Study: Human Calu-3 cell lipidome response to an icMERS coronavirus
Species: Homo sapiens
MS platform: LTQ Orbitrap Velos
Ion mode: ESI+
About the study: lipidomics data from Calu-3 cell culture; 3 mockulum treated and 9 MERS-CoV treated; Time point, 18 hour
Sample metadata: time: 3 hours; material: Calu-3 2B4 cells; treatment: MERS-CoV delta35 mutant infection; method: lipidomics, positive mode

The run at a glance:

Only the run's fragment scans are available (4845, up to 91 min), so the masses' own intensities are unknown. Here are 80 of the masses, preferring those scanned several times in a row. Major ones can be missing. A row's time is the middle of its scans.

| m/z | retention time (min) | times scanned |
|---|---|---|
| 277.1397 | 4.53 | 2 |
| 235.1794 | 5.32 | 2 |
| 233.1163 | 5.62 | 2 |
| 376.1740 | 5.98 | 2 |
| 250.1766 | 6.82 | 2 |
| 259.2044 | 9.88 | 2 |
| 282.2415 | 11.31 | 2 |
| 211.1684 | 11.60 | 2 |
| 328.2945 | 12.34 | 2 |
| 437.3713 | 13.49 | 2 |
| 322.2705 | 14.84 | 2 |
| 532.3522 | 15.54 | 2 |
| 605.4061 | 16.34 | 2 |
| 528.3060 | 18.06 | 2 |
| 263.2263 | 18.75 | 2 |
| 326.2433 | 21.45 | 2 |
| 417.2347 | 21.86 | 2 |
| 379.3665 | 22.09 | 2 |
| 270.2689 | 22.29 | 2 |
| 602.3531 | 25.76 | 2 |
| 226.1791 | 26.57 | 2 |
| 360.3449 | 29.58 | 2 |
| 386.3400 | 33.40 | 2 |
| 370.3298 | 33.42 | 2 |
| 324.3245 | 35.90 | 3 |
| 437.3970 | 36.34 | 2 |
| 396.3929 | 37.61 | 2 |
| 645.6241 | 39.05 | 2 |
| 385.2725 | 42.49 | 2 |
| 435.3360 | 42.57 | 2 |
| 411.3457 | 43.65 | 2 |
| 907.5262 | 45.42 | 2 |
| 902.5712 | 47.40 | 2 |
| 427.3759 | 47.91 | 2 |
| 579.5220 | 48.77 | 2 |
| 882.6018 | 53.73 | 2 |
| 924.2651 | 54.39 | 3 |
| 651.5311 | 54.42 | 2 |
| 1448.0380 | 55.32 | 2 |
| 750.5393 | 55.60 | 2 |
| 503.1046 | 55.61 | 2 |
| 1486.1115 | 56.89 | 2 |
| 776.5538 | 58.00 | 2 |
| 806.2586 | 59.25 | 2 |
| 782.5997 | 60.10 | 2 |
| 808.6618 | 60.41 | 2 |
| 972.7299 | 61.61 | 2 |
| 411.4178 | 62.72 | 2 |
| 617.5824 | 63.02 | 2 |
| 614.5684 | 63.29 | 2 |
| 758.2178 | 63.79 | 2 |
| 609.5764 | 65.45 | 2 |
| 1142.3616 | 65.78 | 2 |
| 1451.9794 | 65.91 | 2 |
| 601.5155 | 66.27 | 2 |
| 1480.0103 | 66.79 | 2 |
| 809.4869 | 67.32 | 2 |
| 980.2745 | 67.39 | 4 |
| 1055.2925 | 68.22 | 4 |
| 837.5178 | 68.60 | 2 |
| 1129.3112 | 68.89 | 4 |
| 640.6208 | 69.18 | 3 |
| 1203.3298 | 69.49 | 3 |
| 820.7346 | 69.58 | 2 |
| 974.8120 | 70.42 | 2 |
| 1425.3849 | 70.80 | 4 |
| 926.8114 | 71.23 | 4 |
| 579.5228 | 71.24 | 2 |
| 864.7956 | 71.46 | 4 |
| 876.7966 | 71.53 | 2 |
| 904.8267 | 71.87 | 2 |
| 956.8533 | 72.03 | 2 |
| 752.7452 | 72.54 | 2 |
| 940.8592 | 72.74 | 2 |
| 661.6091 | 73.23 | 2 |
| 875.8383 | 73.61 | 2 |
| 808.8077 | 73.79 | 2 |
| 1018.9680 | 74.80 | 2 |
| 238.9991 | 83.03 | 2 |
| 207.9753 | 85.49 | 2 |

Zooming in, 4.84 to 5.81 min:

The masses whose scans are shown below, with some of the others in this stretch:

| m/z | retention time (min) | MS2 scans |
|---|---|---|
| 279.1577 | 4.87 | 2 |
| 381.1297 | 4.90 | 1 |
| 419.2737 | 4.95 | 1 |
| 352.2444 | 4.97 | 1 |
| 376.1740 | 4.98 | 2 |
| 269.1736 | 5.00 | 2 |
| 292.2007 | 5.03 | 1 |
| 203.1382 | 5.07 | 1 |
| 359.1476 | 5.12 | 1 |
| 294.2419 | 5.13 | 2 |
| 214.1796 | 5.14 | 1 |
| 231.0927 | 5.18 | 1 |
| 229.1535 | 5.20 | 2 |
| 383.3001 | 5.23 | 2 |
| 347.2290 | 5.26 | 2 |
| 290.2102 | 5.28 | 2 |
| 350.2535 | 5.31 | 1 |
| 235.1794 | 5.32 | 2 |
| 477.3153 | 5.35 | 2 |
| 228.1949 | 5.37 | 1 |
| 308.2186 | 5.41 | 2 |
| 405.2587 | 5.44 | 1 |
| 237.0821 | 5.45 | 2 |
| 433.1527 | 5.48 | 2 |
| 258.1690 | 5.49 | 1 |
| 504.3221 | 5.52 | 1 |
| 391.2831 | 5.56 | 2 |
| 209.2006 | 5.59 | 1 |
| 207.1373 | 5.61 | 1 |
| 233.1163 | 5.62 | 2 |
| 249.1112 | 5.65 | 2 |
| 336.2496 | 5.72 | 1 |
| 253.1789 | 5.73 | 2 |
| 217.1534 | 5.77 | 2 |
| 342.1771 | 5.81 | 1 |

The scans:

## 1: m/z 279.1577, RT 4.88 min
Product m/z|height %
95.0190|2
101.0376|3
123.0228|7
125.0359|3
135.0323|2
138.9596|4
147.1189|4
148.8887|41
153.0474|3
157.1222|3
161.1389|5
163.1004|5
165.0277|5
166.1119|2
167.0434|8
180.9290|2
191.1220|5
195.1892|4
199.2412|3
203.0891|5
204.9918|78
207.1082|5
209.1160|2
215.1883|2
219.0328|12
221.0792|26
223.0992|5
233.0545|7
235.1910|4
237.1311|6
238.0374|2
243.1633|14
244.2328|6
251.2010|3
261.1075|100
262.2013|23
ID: Composition C16H23O4+; not identified further. This scan alone may not settle the call. Some main peaks are unassigned, so the spectrum may be mixed.

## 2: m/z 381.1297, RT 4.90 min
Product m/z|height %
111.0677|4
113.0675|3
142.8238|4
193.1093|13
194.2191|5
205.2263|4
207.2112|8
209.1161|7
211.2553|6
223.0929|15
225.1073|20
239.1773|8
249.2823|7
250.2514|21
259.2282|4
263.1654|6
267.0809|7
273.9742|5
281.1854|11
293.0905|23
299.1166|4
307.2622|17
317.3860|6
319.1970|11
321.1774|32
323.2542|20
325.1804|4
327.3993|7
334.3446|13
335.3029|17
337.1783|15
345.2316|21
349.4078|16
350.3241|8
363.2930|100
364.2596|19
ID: Ion formula probably C20H22NaO6+. This scan alone may not settle the call. Some main peaks are unassigned, so the spectrum may be mixed.

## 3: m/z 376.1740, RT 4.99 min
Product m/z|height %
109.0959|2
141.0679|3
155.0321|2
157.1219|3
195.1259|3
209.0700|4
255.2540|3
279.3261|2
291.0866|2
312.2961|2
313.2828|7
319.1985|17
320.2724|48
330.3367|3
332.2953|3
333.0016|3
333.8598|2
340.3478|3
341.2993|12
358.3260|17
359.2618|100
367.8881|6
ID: Ion formula probably C20H26NO6+. This scan alone may not settle the call. Some main peaks are unassigned, so the spectrum may be mixed.

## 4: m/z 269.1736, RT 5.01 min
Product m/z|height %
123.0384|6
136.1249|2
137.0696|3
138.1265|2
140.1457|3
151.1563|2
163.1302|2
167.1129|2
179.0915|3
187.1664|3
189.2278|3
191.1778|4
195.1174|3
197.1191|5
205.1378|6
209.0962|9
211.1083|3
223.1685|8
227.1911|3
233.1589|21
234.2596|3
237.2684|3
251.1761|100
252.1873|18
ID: Composition C15H25O4+; not identified further. This scan alone may not settle the call. Some main peaks are unassigned, so the spectrum may be mixed.

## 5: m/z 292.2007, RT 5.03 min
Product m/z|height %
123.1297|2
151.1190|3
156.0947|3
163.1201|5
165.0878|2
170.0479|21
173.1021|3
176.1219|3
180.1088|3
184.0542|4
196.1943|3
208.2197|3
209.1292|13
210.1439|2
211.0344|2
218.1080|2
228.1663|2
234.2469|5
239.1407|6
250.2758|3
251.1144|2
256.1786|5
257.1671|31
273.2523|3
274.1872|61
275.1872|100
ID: Composition C16H26N3O2+; not identified further. This scan alone may not settle the call. Some main peaks are unassigned, so the spectrum may be mixed.

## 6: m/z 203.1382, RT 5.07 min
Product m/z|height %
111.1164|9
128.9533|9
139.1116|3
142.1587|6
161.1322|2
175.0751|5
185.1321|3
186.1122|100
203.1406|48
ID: Ion formula probably C9H19N2O3+.
Annotated peaks:
  203.1406 C9H19N2O3+ precursor
  186.1122 C9H16NO3+ (loss of NH3)
  111.1164 C8H15+ (loss of CH4N2O3)

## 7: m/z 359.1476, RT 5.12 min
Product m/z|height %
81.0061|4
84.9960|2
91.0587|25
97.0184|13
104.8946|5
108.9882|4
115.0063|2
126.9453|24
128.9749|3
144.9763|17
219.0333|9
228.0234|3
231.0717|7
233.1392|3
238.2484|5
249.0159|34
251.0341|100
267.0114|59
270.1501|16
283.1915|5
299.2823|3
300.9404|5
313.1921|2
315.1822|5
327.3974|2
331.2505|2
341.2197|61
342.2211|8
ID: Ion formula probably C20H23O6+. This scan alone may not settle the call. Some main peaks are unassigned, so the spectrum may be mixed.

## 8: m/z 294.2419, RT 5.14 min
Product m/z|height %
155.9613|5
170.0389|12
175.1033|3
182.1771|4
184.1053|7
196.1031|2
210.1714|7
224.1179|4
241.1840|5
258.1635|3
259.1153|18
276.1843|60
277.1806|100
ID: Composition C18H32NO2+; not identified further. This scan alone may not settle the call. Some main peaks are unassigned, so the spectrum may be mixed.

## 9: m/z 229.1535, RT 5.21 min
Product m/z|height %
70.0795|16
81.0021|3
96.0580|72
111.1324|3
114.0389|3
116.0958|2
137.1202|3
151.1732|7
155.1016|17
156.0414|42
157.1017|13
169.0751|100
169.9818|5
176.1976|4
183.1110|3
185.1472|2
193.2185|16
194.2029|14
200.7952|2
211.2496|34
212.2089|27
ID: Ion formula probably C11H21N2O3+. This scan alone may not settle the call. Some main peaks are unassigned, so the spectrum may be mixed.

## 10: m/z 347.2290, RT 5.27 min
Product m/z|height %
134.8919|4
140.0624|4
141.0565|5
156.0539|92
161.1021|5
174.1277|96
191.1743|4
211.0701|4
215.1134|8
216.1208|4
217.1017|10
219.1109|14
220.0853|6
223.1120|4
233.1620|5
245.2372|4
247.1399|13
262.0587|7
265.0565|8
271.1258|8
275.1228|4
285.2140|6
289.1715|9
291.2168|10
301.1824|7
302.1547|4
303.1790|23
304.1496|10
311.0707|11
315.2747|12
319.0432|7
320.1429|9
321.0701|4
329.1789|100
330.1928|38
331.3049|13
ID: Ion formula probably C18H32N2NaO3+. Another ion of the same compound would help confirm this.
Annotated peaks:
  303.1790 C16H26NNaO3+•
  233.1620 C12H22N2NaO+ (loss of C6H10O2)
  219.1109 C10H16N2NaO2+ (loss of C8H16O)
  174.1277 C12H16N+

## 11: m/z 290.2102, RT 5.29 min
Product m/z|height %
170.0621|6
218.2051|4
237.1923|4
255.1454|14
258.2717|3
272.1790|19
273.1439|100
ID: Composition C18H28NO2+; not identified further. This scan alone may not settle the call. Some main peaks are unassigned, so the spectrum may be mixed.

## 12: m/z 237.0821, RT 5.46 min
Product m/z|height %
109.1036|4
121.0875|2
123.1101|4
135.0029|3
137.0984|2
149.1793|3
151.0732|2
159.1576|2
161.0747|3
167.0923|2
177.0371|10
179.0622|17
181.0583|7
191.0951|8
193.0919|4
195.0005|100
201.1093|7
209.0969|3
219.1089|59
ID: Likely inorganic or metal-containing ion. This scan alone may not settle the call.

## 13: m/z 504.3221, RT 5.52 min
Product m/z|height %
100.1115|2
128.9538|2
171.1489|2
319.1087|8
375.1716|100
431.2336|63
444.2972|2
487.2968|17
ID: Ion formula probably C29H47NO4P+.
Possible structures for C29H43O4P [M+NH4]+ (probability):
  CC(C)(C)c1cc2c(c(C(C)(C)C)c1)OP(=O)(O)Oc1c(cc(C(C)(C)C)cc1C(C)(C)C)C2: 0.47
  not listed: 0.53
Annotated peaks:
  487.2968 C29H44O4P+ (loss of NH3)
  431.2336 C25H36O4P+ (loss of C4H11N)
  375.1716 C21H28O4P+ (loss of C8H19N)
  319.1087 C17H20O4P+ (loss of C12H27N)

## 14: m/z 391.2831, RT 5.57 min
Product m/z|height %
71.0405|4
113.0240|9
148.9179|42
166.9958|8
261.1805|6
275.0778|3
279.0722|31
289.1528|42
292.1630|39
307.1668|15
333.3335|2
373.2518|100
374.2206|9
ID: Ion formula probably C24H39O4+. This scan alone may not settle the call. Some main peaks are unassigned, so the spectrum may be mixed.

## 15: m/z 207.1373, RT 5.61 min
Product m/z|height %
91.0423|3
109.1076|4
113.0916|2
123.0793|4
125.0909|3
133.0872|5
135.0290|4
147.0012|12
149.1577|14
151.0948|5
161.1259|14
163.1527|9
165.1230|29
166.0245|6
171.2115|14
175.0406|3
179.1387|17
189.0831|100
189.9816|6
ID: Ion formula probably C13H19O2+. This scan alone may not settle the call. Some main peaks are unassigned, so the spectrum may be mixed.

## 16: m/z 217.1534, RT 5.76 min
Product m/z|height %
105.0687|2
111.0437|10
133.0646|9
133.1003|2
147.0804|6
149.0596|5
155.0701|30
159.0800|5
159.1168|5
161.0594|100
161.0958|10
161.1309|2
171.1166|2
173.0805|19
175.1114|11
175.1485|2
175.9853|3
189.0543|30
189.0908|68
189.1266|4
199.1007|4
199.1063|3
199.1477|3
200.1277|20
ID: Ion formula probably C10H21N2O3+.

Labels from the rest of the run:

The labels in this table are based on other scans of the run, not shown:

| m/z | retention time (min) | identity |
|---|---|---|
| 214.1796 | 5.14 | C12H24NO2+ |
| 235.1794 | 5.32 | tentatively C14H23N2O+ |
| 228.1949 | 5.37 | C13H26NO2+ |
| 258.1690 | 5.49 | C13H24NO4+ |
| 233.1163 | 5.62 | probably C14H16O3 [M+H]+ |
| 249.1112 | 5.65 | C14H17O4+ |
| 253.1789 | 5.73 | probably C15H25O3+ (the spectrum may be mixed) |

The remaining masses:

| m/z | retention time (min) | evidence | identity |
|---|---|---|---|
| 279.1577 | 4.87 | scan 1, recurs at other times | probably C16H23O4+ (the spectrum may be mixed) (perhaps background, or a peak's tail) |
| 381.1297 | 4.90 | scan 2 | tentatively C20H22NaO6+ (the spectrum may be mixed) |
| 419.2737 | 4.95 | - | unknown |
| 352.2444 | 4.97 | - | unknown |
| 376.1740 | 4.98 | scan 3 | tentatively C20H26NO6+ (the spectrum may be mixed) |
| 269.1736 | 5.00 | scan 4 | probably C15H25O4+ (the spectrum may be mixed) |
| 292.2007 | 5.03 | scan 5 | probably C16H26N3O2+ (the spectrum may be mixed) |
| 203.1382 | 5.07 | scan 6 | tentatively C9H19N2O3+ |
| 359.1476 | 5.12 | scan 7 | tentatively C20H23O6+ (the spectrum may be mixed) |
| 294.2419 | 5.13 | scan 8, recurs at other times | probably C18H32NO2+ (the spectrum may be mixed) (perhaps background, or a peak's tail) |
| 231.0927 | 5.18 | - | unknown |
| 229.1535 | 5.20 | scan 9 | tentatively C11H21N2O3+ (the spectrum may be mixed) |
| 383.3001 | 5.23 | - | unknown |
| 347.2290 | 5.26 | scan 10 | tentatively C18H32N2NaO3+ |
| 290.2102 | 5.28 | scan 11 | probably C18H28NO2+ (the spectrum may be mixed) |
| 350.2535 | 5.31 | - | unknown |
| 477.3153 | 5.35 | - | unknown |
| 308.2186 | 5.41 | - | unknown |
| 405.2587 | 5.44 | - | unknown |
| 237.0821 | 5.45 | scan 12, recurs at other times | probably an inorganic or metal-containing ion (perhaps background, or a peak's tail) |
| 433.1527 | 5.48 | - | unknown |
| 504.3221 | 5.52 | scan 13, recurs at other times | tentatively C29H47NO4P+ (perhaps background, or a peak's tail) |
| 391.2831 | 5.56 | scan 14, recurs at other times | tentatively C24H39O4+ (the spectrum may be mixed) (perhaps background, or a peak's tail) |
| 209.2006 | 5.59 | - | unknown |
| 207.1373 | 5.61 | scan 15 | tentatively C13H19O2+ (the spectrum may be mixed) |
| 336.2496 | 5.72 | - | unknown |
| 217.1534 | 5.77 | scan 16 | tentatively C10H21N2O3+ |
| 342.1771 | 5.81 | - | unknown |